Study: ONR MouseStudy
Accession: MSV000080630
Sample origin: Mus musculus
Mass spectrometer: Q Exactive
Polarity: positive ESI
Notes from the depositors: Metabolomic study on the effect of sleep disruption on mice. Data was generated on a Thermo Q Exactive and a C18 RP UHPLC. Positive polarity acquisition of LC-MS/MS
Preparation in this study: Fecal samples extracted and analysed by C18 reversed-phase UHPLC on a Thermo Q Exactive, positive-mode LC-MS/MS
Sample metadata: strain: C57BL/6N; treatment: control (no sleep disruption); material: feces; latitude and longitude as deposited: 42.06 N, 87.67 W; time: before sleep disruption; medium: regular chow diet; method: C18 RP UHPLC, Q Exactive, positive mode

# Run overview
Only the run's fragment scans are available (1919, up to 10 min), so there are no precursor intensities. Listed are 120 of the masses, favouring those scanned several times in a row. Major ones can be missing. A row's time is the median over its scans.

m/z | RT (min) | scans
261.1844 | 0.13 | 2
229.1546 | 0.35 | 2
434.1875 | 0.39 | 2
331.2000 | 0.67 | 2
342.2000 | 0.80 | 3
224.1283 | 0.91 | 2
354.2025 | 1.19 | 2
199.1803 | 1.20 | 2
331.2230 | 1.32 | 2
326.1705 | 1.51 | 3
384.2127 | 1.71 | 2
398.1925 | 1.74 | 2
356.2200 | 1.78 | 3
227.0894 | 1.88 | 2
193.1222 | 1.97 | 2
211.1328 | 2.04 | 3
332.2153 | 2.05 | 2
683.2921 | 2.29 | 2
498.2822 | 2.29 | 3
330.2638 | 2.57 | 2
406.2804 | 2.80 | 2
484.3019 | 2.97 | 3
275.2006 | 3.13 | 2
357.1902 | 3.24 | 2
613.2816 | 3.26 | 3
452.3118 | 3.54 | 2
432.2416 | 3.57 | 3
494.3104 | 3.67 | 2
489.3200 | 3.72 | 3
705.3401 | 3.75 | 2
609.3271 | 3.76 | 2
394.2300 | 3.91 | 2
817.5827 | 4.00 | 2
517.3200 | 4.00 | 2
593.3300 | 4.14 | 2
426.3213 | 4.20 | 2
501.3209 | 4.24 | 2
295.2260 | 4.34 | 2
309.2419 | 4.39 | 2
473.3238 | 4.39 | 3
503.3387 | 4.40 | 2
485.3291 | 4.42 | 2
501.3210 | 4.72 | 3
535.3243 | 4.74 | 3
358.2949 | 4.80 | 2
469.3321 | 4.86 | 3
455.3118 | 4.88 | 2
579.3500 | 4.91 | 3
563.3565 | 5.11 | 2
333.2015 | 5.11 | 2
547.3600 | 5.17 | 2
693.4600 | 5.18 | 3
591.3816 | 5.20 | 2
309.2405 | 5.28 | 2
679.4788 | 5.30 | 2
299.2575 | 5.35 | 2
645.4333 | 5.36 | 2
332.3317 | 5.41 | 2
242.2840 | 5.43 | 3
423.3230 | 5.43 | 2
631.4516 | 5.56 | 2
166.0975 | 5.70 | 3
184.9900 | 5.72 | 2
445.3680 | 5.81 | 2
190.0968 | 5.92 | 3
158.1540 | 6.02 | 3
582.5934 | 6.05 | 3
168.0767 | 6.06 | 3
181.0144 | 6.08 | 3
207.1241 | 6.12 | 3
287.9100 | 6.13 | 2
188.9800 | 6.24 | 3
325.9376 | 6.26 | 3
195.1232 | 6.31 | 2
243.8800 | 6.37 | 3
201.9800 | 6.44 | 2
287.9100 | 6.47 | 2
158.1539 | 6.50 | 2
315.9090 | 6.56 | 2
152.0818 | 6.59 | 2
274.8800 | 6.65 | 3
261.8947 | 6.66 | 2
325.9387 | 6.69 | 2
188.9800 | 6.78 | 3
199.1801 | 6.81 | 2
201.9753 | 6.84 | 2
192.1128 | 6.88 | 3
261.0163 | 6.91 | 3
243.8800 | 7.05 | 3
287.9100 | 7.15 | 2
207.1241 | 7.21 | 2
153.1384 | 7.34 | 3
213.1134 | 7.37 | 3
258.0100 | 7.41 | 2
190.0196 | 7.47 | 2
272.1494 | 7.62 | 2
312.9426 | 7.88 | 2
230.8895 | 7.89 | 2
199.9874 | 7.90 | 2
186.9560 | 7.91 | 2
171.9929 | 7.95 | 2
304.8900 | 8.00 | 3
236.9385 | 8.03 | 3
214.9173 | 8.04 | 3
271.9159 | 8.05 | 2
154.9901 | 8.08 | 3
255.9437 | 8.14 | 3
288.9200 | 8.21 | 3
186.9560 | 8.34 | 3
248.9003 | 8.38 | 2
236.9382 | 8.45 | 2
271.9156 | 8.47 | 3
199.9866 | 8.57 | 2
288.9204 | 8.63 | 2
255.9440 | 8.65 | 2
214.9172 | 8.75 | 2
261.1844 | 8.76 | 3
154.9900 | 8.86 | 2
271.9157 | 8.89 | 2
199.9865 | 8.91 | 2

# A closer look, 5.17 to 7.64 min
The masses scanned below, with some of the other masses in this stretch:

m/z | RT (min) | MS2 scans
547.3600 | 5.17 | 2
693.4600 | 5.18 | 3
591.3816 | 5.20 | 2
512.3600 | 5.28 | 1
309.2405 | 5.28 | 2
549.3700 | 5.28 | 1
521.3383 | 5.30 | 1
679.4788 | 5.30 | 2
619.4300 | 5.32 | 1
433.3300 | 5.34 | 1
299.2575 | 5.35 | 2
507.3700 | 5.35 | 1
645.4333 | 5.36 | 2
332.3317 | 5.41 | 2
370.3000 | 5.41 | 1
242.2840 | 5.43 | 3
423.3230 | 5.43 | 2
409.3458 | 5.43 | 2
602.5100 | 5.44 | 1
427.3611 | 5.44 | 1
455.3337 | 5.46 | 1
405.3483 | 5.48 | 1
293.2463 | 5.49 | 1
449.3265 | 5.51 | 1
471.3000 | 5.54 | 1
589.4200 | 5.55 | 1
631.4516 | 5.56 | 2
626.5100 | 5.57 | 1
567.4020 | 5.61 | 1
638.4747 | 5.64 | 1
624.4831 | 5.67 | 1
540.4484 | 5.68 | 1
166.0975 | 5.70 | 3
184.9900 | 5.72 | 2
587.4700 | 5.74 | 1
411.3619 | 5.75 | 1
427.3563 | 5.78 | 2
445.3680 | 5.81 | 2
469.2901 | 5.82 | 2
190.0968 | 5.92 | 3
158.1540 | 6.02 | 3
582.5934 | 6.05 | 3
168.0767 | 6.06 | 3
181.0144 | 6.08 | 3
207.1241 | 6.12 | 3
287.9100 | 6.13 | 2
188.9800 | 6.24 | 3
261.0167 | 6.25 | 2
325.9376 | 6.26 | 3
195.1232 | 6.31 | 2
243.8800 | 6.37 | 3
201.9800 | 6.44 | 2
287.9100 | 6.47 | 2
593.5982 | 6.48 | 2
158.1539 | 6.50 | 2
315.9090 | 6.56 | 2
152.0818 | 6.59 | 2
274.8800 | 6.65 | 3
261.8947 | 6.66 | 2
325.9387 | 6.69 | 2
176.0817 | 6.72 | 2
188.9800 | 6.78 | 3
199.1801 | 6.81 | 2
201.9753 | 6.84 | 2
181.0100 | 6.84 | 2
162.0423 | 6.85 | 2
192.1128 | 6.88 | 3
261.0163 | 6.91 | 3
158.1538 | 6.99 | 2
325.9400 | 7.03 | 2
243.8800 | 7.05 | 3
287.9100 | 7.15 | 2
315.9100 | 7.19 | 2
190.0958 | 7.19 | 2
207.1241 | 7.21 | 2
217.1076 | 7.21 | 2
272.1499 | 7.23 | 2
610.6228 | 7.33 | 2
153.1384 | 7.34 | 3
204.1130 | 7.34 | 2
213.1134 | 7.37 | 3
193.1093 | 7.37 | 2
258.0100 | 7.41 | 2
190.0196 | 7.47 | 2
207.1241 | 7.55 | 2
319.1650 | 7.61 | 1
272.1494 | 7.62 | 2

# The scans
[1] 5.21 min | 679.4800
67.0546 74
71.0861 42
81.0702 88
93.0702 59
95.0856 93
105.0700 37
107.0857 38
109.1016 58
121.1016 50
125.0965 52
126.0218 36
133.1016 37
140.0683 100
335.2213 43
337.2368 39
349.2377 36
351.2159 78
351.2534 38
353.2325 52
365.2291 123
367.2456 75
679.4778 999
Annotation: By mass alone: 125.0965 C8H13O+, 109.1016 C8H13+, 107.0857 C8H11+, 105.0700 C8H9+, 95.0856 C7H11+, 93.0702 C7H9+, 81.0702 C6H9+, 71.0861 C5H11+, 67.0546 C5H7+.

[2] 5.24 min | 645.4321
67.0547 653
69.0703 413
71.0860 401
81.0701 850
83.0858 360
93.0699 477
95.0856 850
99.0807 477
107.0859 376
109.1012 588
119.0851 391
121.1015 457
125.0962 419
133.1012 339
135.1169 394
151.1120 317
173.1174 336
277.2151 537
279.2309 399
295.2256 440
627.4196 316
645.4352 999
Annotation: Ranked ion formulas (unconfirmed): C38H61O8+, score 0.46; C33H61N2O10+, score 0.24; C45H57O3+, score 0.19. Mass differences fit H2O to 627.4196. By mass alone: 135.1169 C10H15+, 119.0851 C9H11+, 109.1012 C8H13+, 107.0859 C8H11+, 95.0856 C7H11+, 93.0699 C7H9+, 83.0858 C6H11+, 81.0701 C6H9+, 71.0860 C5H11+, 69.0703 C5H9+, 67.0547 C5H7+.

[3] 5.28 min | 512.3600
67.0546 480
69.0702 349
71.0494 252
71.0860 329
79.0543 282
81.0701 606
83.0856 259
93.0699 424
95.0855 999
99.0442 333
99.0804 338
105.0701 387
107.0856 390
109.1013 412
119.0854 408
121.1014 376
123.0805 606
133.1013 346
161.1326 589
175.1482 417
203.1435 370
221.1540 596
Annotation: Ranked ion formulas (unconfirmed): C28H50NO7+, score 0.26. By mass alone: 161.1326 C12H17+, 119.0854 C9H11+, 109.1013 C8H13+, 107.0856 C8H11+, 105.0701 C8H9+, 95.0855 C7H11+, 93.0699 C7H9+, 83.0856 C6H11+, 81.0701 C6H9+, 79.0543 C6H7+, 71.0860 C5H11+, 69.0702 C5H9+, 67.0546 C5H7+.

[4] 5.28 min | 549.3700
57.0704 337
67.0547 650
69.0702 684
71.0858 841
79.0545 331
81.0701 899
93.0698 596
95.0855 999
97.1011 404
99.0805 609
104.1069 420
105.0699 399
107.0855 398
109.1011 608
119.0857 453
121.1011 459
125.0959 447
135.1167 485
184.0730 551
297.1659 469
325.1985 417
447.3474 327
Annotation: Ranked ion formulas (unconfirmed): C34H49N2O4+, score 0.09. By mass alone: 135.1167 C10H15+, 119.0857 C9H11+, 109.1011 C8H13+, 107.0855 C8H11+, 105.0699 C8H9+, 104.1069 C5H14NO+, 97.1011 C7H13+, 95.0855 C7H11+, 93.0698 C7H9+, 81.0701 C6H9+, 79.0545 C6H7+, 71.0858 C5H11+, 69.0702 C5H9+, 67.0547 C5H7+, 57.0704 C4H9+. Commonly read as 104.1069 (choline), though other structures fit.

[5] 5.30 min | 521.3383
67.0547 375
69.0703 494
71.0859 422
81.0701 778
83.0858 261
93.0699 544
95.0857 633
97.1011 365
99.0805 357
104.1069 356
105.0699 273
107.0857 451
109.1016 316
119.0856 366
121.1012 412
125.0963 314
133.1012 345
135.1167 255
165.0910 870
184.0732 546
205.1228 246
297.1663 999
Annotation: By mass alone: 135.1167 C10H15+, 119.0856 C9H11+, 109.1016 C8H13+, 107.0857 C8H11+, 105.0699 C8H9+, 104.1069 C5H14NO+, 97.1011 C7H13+, 95.0857 C7H11+, 93.0699 C7H9+, 83.0858 C6H11+, 81.0701 C6H9+, 71.0859 C5H11+, 69.0703 C5H9+, 67.0547 C5H7+. Commonly read as 104.1069 (choline), though other structures fit.

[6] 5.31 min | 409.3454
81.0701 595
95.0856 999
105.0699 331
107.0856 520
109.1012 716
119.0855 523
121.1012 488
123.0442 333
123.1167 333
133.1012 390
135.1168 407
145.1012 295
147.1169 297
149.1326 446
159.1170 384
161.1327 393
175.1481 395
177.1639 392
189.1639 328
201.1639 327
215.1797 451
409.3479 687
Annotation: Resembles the [M+H-H2O]+ spectrum of Allobetulin (CC1(C)CCC23CCC4(C)C(CCC5C6(C)CCC(O)C(C)(C)C6CCC54C)C2C1OC3, m/z 425.3778); the precursor differs by -CH4. Ion formula C29H45O+. The scaffold is a hypothesis.
Assigned peaks: 81.0701 C6H9+ | 95.0856 C7H11+ | 105.0699 C8H9+ | 107.0856 C8H11+ | 109.1012 C8H13+ | 119.0855 C9H11+ | 123.1167 C9H15+ | 135.1168 C10H15+ | 145.1012 C11H13+ | 147.1169 C11H15+ | 149.1326 C11H17+ | 159.1170 C12H15+ | 161.1327 C12H17+ | 175.1481 C13H19+ | 177.1639 C13H21+ | 189.1639 C14H21+ | 201.1639 C15H21+ | 215.1797 C16H23+ | 409.3479 precursor

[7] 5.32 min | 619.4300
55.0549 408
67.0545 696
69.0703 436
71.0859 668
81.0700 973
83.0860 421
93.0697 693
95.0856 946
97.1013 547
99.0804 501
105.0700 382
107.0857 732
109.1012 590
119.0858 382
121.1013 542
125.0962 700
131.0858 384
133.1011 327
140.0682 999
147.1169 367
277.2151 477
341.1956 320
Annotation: By mass alone: 147.1169 C11H15+, 131.0858 C10H11+, 119.0858 C9H11+, 109.1012 C8H13+, 107.0857 C8H11+, 105.0700 C8H9+, 97.1013 C7H13+, 95.0856 C7H11+, 93.0697 C7H9+, 83.0860 C6H11+, 81.0700 C6H9+, 71.0859 C5H11+, 69.0703 C5H9+, 67.0545 C5H7+, 55.0549 C4H7+.

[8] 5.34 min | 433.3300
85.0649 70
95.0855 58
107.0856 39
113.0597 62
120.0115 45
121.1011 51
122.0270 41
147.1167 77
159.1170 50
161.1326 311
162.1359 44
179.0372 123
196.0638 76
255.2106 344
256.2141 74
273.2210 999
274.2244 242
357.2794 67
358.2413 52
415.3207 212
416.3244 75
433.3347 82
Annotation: Likely formula C27H44O4 ([M+H]+, ion C27H45O4+).
Assigned peaks: 85.0649 C5H9O+ | 95.0855 C7H11+ | 113.0597 C6H9O2+ | 147.1167 C11H15+ | 159.1170 C12H15+ | 161.1326 C12H17+ | 255.2106 C19H27+ | 273.2210 C19H29O+ | 357.2794 C24H37O2+ | 415.3207 C27H43O3+ | 433.3347 precursor

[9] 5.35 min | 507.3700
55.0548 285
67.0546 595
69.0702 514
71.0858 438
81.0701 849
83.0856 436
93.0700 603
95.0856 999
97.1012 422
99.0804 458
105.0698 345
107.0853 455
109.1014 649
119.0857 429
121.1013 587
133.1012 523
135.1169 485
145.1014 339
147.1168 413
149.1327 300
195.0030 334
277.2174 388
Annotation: Composition C30H51O6+; not identified further.
Assigned peaks: 55.0548 C4H7+ | 67.0546 C5H7+ | 69.0702 C5H9+ | 71.0858 C5H11+ | 81.0701 C6H9+ | 83.0856 C6H11+ | 93.0700 C7H9+ | 95.0856 C7H11+ | 97.1012 C7H13+ | 99.0804 C6H11O+ | 105.0698 C8H9+ | 107.0853 C8H11+ | 109.1014 C8H13+ | 119.0857 C9H11+ | 135.1169 C10H15+ | 145.1014 C11H13+ | 147.1168 C11H15+ | 149.1327 C11H17+ | 277.2174 C18H29O2+

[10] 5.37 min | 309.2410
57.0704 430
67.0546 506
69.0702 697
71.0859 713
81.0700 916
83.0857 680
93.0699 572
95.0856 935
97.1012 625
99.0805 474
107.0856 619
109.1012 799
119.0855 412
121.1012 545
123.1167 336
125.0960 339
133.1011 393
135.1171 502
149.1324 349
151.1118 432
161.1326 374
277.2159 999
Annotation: Tentatively the lipid FA 18:3;O methyl ester (C19H32O3, [M+H]+).
Assigned peaks: 57.0704 C4H9+ | 67.0546 C5H7+ | 69.0702 C5H9+ | 71.0859 C5H11+ | 81.0700 C6H9+ | 83.0857 C6H11+ | 93.0699 C7H9+ | 95.0856 C7H11+ | 97.1012 C7H13+ | 99.0805 C6H11O+ | 107.0856 C8H11+ | 109.1012 C8H13+ | 119.0855 C9H11+ | 123.1167 C9H15+ | 125.0960 C8H13O+ | 135.1171 C10H15+ | 149.1324 C11H17+ | 151.1118 C10H15O+ | 161.1326 C12H17+ | 277.2159 C18H29O2+

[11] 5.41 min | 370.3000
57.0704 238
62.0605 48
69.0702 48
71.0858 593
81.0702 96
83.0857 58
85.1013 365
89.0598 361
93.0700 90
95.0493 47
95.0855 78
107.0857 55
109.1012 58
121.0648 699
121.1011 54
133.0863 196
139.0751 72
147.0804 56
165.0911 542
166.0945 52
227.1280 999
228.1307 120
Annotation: By mass alone: 109.1012 C8H13+, 107.0857 C8H11+, 95.0855 C7H11+, 93.0700 C7H9+, 89.0598 C4H9O2+, 85.1013 C6H13+, 83.0857 C6H11+, 81.0702 C6H9+, 71.0858 C5H11+, 57.0704 C4H9+. Commonly read as 89.0598 (polyethylene glycol unit), though other structures fit.

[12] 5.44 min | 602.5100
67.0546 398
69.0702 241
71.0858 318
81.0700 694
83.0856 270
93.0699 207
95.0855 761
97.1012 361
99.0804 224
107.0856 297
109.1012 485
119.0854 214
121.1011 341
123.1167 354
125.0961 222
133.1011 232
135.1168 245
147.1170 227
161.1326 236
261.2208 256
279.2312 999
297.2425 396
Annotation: Tentatively the lipid FA 18:3 methyl ester (C19H32O2, [2M+NH4]+). Another ion of the same compound would help confirm this.
Assigned peaks: 67.0546 C5H7+ | 69.0702 C5H9+ | 71.0858 C5H11+ | 81.0700 C6H9+ | 83.0856 C6H11+ | 93.0699 C7H9+ | 95.0855 C7H11+ | 97.1012 C7H13+ | 99.0804 C6H11O+ | 107.0856 C8H11+ | 109.1012 C8H13+ | 119.0854 C9H11+ | 123.1167 C9H15+ | 125.0961 C8H13O+ | 135.1168 C10H15+ | 147.1170 C11H15+ | 161.1326 C12H17+ | 261.2208 C18H29O+ | 279.2312 C18H31O2+ | 297.2425 C18H33O3+

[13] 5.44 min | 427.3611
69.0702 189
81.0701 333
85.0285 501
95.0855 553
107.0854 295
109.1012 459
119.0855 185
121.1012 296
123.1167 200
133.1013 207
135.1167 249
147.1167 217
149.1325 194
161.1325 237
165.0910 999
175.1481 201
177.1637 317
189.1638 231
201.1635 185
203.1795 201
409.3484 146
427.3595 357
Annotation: Ion formula probably C25H48NO4+. The selected precursor is its M+1 isotope peak.

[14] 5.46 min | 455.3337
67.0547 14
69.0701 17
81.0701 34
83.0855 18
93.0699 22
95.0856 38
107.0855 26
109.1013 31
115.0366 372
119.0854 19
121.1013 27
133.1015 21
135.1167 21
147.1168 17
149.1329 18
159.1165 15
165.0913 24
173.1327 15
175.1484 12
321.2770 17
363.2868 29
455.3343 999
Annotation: Likely formula C24H48O6 ([M+Na]+, ion C24H48NaO6+). Class: Fatty Acyls. A better scan would help confirm this.
Assigned peaks: 69.0701 C5H9+ | 81.0701 C6H9+ | 83.0855 C6H11+ | 93.0699 C7H9+ | 95.0856 C7H11+ | 107.0855 C8H11+ | 109.1013 C8H13+ | 115.0366 C3H8NaO3+ | 119.0854 C9H11+ | 135.1167 C10H15+ | 147.1168 C11H15+ | 149.1329 C11H17+ | 159.1165 C12H15+ | 165.0913 C10H13O2+ | 173.1327 C13H17+ | 455.3343 precursor

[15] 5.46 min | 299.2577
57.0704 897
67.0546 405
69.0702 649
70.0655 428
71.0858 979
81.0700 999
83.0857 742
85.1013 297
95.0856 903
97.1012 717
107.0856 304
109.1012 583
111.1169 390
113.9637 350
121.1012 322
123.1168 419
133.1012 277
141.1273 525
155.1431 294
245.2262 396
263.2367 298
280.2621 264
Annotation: Mass differences fit 2 H2O to 263.2367, 3 H2O to 245.2262. By mass alone: 123.1168 C9H15+, 111.1169 C8H15+, 109.1012 C8H13+, 97.1012 C7H13+, 95.0856 C7H11+, 85.1013 C6H13+, 83.0857 C6H11+, 81.0700 C6H9+, 71.0858 C5H11+, 70.0655 C4H8N+, 69.0702 C5H9+, 67.0546 C5H7+, 57.0704 C4H9+. Commonly read as 70.0655 (proline immonium), though other structures fit.

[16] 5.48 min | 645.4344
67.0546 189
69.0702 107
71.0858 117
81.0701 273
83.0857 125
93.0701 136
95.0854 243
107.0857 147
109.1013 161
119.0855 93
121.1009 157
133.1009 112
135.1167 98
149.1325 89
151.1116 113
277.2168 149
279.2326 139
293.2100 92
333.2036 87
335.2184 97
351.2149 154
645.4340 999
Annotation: Likely formula C19H30O4 ([2M+H]+, ion C38H61O8+). Another ion of the same compound would help confirm this.
Assigned peaks: 67.0546 C5H7+ | 69.0702 C5H9+ | 71.0858 C5H11+ | 81.0701 C6H9+ | 83.0857 C6H11+ | 93.0701 C7H9+ | 95.0854 C7H11+ | 107.0857 C8H11+ | 109.1013 C8H13+ | 119.0855 C9H11+ | 135.1167 C10H15+ | 149.1325 C11H17+ | 151.1116 C10H15O+ | 277.2168 C18H29O2+ | 279.2326 C18H31O2+ | 293.2100 C18H29O3+ | 351.2149 C20H31O5+ | 645.4340 precursor

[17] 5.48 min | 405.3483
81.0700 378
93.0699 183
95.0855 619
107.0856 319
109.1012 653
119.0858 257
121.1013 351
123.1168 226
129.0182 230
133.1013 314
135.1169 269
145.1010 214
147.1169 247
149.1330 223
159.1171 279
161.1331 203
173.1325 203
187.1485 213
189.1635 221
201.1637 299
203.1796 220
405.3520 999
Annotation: Ion formula probably C30H45+. A better scan would help confirm this.
Assigned peaks: 81.0700 C6H9+ | 93.0699 C7H9+ | 95.0855 C7H11+ | 107.0856 C8H11+ | 109.1012 C8H13+ | 119.0858 C9H11+ | 123.1168 C9H15+ | 135.1169 C10H15+ | 145.1010 C11H13+ | 147.1169 C11H15+ | 149.1330 C11H17+ | 159.1171 C12H15+ | 161.1331 C12H17+ | 173.1325 C13H17+ | 187.1485 C14H19+ | 189.1635 C14H21+ | 201.1637 C15H21+ | 203.1796 C15H23+ | 405.3520 precursor

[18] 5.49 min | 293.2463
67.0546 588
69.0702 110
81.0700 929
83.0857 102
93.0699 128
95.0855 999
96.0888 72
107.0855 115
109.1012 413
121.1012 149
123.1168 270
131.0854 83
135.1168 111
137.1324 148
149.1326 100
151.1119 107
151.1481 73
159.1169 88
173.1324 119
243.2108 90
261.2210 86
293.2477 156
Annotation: Comes out with scan 12, and together they fit one molecule, C19H32O2, as [2M+NH4]+ there and [M+H]+ here. Tentatively the lipid FA 18:3 methyl ester (C19H32O2, [M+H]+).
Assigned peaks: 67.0546 C5H7+ | 69.0702 C5H9+ | 81.0700 C6H9+ | 83.0857 C6H11+ | 93.0699 C7H9+ | 95.0855 C7H11+ | 107.0855 C8H11+ | 109.1012 C8H13+ | 123.1168 C9H15+ | 131.0854 C10H11+ | 135.1168 C10H15+ | 137.1324 C10H17+ | 149.1326 C11H17+ | 151.1119 C10H15O+ | 151.1481 C11H19+ | 159.1169 C12H15+ | 243.2108 C18H27+ | 261.2210 C18H29O+ | 293.2477 precursor

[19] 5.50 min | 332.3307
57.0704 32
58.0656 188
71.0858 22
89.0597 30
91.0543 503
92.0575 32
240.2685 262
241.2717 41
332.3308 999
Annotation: Likely Benzyl-dimethyl-tetradecylammonium, CCCCCCCCCCCCCC[N+](C)(C)Cc1ccccc1 or a close isomer (C23H42N, [M]+). Class: Benzene and substituted derivatives.
Assigned peaks: 57.0704 C4H9+ | 58.0656 C3H8N+ | 71.0858 C5H11+ | 91.0543 C7H7+ | 240.2685 C16H34N+ | 332.3308 precursor

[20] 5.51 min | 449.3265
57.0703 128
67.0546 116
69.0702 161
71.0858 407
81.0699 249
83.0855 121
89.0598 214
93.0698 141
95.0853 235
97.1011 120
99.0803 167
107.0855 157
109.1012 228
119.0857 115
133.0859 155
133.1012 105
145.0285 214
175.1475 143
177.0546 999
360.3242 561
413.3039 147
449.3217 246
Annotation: Ion formula probably C27H45O5+.
Assigned peaks: 57.0703 C4H9+ | 67.0546 C5H7+ | 69.0702 C5H9+ | 71.0858 C5H11+ | 81.0699 C6H9+ | 83.0855 C6H11+ | 93.0698 C7H9+ | 95.0853 C7H11+ | 97.1011 C7H13+ | 99.0803 C6H11O+ | 107.0855 C8H11+ | 109.1012 C8H13+ | 119.0857 C9H11+ | 145.0285 C9H5O2+ | 175.1475 C13H19+ | 177.0546 C10H9O3+ | 413.3039 C27H41O3+ | 449.3217 precursor
Candidates for C27H44O5 [M+H]+, with the chance of each: Digitogenin, CC1CCC2(OC1)OC1C(O)C3C4CCC5CC(O)C(O)CC5(C)C4CCC3(C)C1C2C, p=0.21 | not listed, p=0.79

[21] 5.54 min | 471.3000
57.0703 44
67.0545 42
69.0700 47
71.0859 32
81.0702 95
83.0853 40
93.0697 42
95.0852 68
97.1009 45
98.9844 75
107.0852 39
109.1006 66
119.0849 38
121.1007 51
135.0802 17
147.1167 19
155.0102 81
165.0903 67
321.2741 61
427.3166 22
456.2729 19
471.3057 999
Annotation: By mass alone: 147.1167 C11H15+, 119.0849 C9H11+, 109.1006 C8H13+, 107.0852 C8H11+, 97.1009 C7H13+, 95.0852 C7H11+, 93.0697 C7H9+, 83.0853 C6H11+, 81.0702 C6H9+, 71.0859 C5H11+, 69.0700 C5H9+, 67.0545 C5H7+, 57.0703 C4H9+.

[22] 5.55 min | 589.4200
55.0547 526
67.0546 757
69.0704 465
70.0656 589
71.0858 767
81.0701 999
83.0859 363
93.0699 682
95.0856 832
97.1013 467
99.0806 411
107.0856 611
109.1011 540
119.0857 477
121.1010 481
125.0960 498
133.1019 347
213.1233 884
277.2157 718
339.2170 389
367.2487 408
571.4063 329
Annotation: Ranked ion formulas (unconfirmed): C34H57N2O6+, score 0.59. If right, neutral C34H56N2O6, [M+H]+. Assuming C34H57N2O6+: peaks explained: 367.2487 C21H35O5+, 339.2170 C19H31O5+, 277.2157 C18H29O2+, 213.1233 C10H17N2O3+, 125.0960 C8H13O+, 119.0857 C9H11+, 109.1011 C8H13+, 107.0856 C8H11+, 99.0806 C6H11O+, 97.1013 C7H13+, 95.0856 C7H11+, 93.0699 C7H9+, 83.0859 C6H11+, 81.0701 C6H9+, 71.0858 C5H11+, 70.0656 C4H8N+, 69.0704 C5H9+, 67.0546 C5H7+, 55.0547 C4H7+.

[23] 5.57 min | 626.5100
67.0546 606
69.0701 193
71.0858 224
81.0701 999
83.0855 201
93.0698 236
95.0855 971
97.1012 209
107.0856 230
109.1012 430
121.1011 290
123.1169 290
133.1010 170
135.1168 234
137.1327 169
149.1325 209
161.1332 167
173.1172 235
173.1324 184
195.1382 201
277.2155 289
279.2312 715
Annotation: Ranked ion formulas (unconfirmed): C40H68NO4+, score 0.18. By mass alone: 173.1324 C13H17+, 161.1332 C12H17+, 149.1325 C11H17+, 137.1327 C10H17+, 135.1168 C10H15+, 123.1169 C9H15+, 109.1012 C8H13+, 107.0856 C8H11+, 97.1012 C7H13+, 95.0855 C7H11+, 93.0698 C7H9+, 83.0855 C6H11+, 81.0701 C6H9+, 71.0858 C5H11+, 69.0701 C5H9+, 67.0546 C5H7+.

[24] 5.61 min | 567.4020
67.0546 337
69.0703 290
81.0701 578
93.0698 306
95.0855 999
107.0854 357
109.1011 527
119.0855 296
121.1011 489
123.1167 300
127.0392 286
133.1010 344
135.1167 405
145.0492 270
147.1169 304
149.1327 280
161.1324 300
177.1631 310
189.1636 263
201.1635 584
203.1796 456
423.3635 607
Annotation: Composition C36H55O5+; not identified further. Class: Prenol lipids.
Assigned peaks: 67.0546 C5H7+ | 69.0703 C5H9+ | 81.0701 C6H9+ | 93.0698 C7H9+ | 95.0855 C7H11+ | 107.0854 C8H11+ | 109.1011 C8H13+ | 119.0855 C9H11+ | 123.1167 C9H15+ | 127.0392 C6H7O3+ | 135.1167 C10H15+ | 145.0492 C6H9O4+ | 147.1169 C11H15+ | 149.1327 C11H17+ | 161.1324 C12H17+ | 177.1631 C13H21+ | 189.1636 C14H21+ | 201.1635 C15H21+ | 203.1796 C15H23+ | 423.3635 C30H47O+

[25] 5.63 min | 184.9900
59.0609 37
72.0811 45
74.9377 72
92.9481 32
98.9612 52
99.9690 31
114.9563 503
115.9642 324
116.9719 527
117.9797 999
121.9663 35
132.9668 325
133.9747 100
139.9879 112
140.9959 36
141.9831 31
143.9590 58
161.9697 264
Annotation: Likely inorganic or metal-containing ion.

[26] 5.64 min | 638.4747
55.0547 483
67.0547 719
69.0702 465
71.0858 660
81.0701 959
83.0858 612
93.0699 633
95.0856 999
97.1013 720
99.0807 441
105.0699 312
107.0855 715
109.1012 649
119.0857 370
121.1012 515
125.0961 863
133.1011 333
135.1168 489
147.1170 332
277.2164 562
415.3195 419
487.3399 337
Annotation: Ranked ion formulas (unconfirmed): C33H69NO8P+, score 0.22; C40H64NO5+, score 0.08. By mass alone: 147.1170 C11H15+, 135.1168 C10H15+, 119.0857 C9H11+, 109.1012 C8H13+, 107.0855 C8H11+, 105.0699 C8H9+, 97.1013 C7H13+, 95.0856 C7H11+, 93.0699 C7H9+, 83.0858 C6H11+, 81.0701 C6H9+, 71.0858 C5H11+, 69.0702 C5H9+, 67.0547 C5H7+, 55.0547 C4H7+.

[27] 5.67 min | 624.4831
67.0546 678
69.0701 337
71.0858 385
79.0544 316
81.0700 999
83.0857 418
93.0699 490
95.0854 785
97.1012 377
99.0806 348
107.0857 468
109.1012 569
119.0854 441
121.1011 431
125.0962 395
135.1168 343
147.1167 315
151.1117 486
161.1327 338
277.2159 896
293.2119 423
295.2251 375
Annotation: Ranked ion formulas (unconfirmed): C36H66NO7+, score 0.59. Assuming C36H66NO7+: fragments: 295.2251 C18H31O3+, 293.2119 C18H29O3+, 277.2159 C18H29O2+, 161.1327 C12H17+, 151.1117 C10H15O+, 147.1167 C11H15+, 135.1168 C10H15+, 125.0962 C8H13O+, 119.0854 C9H11+, 109.1012 C8H13+, 107.0857 C8H11+, 99.0806 C6H11O+, 97.1012 C7H13+, 95.0854 C7H11+, 93.0699 C7H9+, 83.0857 C6H11+, 81.0700 C6H9+, 79.0544 C6H7+, 71.0858 C5H11+, 69.0701 C5H9+, 67.0546 C5H7+.

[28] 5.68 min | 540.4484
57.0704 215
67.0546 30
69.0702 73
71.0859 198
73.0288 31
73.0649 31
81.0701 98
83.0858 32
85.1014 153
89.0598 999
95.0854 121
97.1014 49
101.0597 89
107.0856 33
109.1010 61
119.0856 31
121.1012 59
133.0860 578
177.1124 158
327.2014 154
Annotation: Likely formula C28H58O8 ([M+NH4]+, ion C28H62NO8+). Class: Organooxygen compounds.
Assigned peaks: 57.0704 C4H9+ | 69.0702 C5H9+ | 71.0859 C5H11+ | 81.0701 C6H9+ | 85.1014 C6H13+ | 95.0854 C7H11+ | 97.1014 C7H13+ | 101.0597 C5H9O2+ | 109.1010 C8H13+ | 327.2014 C14H31O8+
Candidates for C28H58O8 [M+NH4]+, with the chance of each: CCCCCCCCCCCCCCOCCOCCOCCOCCOCCOCCOCCO, p=0.48 | not listed, p=0.52

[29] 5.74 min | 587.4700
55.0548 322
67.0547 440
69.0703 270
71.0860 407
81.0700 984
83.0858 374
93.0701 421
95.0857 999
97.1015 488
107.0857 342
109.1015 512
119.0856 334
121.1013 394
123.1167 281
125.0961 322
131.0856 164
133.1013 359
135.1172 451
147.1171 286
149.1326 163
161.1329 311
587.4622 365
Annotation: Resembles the [M+H]+ spectrum of DG 36:6 (m/z 613.4827); the precursor differs by -C2H2. Formula C37H62O5, [M+H]+. The formula is firmer than the structure.
Assigned peaks: 55.0548 C4H7+ | 67.0547 C5H7+ | 69.0703 C5H9+ | 71.0860 C5H11+ | 81.0700 C6H9+ | 83.0858 C6H11+ | 93.0701 C7H9+ | 95.0857 C7H11+ | 97.1015 C7H13+ | 107.0857 C8H11+ | 109.1015 C8H13+ | 119.0856 C9H11+ | 123.1167 C9H15+ | 131.0856 C10H11+ | 135.1172 C10H15+ | 147.1171 C11H15+ | 149.1326 C11H17+ | 161.1329 C12H17+ | 587.4622 precursor

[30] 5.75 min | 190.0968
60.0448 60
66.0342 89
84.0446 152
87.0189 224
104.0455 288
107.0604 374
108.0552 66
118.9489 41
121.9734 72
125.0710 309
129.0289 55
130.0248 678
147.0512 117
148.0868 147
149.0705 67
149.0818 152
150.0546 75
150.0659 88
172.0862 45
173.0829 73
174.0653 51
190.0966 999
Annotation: Likely formula C10H11N3O ([M+H]+, ion C10H12N3O+).

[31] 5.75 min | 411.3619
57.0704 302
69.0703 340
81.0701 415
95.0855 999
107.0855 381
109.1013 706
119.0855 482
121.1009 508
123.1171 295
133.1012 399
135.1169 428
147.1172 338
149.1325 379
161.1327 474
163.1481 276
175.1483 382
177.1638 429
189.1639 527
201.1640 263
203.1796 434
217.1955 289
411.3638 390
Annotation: Composition C29H47O+; not identified further. Class: Prenol lipids.
Assigned peaks: 57.0704 C4H9+ | 69.0703 C5H9+ | 81.0701 C6H9+ | 95.0855 C7H11+ | 107.0855 C8H11+ | 109.1013 C8H13+ | 119.0855 C9H11+ | 123.1171 C9H15+ | 135.1169 C10H15+ | 147.1172 C11H15+ | 149.1325 C11H17+ | 161.1327 C12H17+ | 163.1481 C12H19+ | 175.1483 C13H19+ | 177.1638 C13H21+ | 189.1639 C14H21+ | 201.1640 C15H21+ | 203.1796 C15H23+ | 217.1955 C16H25+ | 411.3638 precursor

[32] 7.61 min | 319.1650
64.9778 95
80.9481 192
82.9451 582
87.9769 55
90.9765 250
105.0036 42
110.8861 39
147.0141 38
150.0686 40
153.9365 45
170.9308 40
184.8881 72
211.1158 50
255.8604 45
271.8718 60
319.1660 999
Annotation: Ion formula probably C18H19N6+. Another ion of the same compound would help confirm this. Much of the strong signal is not assigned to this ion.

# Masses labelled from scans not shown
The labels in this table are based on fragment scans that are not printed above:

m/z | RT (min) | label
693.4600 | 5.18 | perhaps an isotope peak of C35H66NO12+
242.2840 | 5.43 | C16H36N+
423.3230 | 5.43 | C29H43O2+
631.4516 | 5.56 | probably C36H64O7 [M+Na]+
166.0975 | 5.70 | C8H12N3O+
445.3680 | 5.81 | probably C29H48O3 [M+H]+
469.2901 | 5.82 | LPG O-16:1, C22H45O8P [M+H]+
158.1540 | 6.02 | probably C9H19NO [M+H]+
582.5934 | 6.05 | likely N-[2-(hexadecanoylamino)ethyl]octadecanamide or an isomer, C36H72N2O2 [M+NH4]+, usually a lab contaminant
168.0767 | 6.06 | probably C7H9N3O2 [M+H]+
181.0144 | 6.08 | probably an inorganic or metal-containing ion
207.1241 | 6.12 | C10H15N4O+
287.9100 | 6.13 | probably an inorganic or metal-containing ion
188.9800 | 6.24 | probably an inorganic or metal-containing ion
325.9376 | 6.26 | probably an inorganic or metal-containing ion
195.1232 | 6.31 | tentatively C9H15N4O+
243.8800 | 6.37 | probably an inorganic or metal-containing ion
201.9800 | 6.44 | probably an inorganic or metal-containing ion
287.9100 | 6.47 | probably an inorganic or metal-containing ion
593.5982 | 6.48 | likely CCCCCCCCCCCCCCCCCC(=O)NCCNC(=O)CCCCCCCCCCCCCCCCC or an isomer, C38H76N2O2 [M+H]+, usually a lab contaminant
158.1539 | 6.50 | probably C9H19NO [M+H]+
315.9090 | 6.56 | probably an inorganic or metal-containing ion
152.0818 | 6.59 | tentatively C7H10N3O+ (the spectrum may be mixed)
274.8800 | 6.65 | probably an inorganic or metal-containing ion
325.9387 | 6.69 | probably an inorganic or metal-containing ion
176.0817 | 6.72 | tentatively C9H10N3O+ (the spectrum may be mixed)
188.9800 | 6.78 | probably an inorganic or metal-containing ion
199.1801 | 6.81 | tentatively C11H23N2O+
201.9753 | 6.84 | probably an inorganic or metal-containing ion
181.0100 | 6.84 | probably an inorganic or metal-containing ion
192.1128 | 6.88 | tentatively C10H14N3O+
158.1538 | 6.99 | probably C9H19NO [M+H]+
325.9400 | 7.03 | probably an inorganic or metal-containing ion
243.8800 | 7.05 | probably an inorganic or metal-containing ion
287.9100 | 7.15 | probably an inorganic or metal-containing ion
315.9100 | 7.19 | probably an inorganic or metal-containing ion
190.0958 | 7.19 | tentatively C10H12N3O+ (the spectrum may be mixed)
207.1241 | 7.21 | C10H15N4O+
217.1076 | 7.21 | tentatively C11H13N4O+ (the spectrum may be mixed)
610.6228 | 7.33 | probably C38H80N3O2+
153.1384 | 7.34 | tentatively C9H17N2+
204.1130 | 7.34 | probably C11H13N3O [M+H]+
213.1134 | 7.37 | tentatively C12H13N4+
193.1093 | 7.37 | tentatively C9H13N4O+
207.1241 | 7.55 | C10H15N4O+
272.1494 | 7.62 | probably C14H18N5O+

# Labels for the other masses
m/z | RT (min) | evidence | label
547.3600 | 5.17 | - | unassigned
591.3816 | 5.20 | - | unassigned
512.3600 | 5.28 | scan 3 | unassigned
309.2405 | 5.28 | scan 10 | tentatively FA 18:3;O methyl ester, C19H32O3 [M+H]+
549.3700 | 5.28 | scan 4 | unassigned
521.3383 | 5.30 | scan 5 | unassigned
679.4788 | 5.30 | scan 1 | unassigned
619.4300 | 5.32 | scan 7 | unassigned
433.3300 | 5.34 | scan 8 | probably C27H44O4 [M+H]+
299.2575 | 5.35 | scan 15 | unassigned
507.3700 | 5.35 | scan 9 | C30H51O6+
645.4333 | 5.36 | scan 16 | probably C19H30O4 [2M+H]+
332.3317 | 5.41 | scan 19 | likely Benzyl-dimethyl-tetradecylammonium or an isomer, C23H42N [M]+, usually a lab contaminant
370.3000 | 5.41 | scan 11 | unassigned
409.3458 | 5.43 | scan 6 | C29H45O+
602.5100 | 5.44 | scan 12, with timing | probably [2M+NH4]+ of the molecule that gives 293.2463 (tentatively FA 18:3 methyl ester)
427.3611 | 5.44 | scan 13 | perhaps an isotope peak of C25H48NO4+
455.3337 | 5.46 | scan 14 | probably C24H48O6 [M+Na]+
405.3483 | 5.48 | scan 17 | tentatively C30H45+
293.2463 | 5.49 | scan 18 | tentatively FA 18:3 methyl ester, C19H32O2 [M+H]+
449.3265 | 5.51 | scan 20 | tentatively C27H45O5+
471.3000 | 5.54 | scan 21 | unassigned
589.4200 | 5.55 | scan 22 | unassigned
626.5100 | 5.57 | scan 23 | unassigned
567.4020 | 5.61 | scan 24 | C36H55O5+
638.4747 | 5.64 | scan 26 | unassigned
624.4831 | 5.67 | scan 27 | unassigned
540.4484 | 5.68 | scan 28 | probably C28H58O8 [M+NH4]+, in a PEG-type series, so probably a contaminant
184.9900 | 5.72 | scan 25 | probably an inorganic or metal-containing ion
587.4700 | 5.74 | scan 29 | probably C37H62O5 [M+H]+
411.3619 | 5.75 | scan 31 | C29H47O+
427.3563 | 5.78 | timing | probably [M+H-H2O]+ of the molecule that gives 445.3680 (C29H48O3)
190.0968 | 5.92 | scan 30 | probably C10H11N3O [M+H]+
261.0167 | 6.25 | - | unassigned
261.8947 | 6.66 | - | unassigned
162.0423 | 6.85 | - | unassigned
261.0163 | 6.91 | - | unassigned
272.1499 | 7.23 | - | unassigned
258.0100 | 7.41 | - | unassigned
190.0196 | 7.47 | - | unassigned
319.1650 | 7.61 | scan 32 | tentatively C18H19N6+ (the spectrum may be mixed)

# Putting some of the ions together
- At 5.49 min, 2 masses probably come from one molecule, tentatively FA 18:3 methyl ester (C19H32O2): 293.2463 [M+H]+ and 602.5100 [2M+NH4]+.
- At 5.81 min, 2 masses probably come from one molecule, C29H48O3: 445.3680 [M+H]+ and 427.3563 [M+H-H2O]+.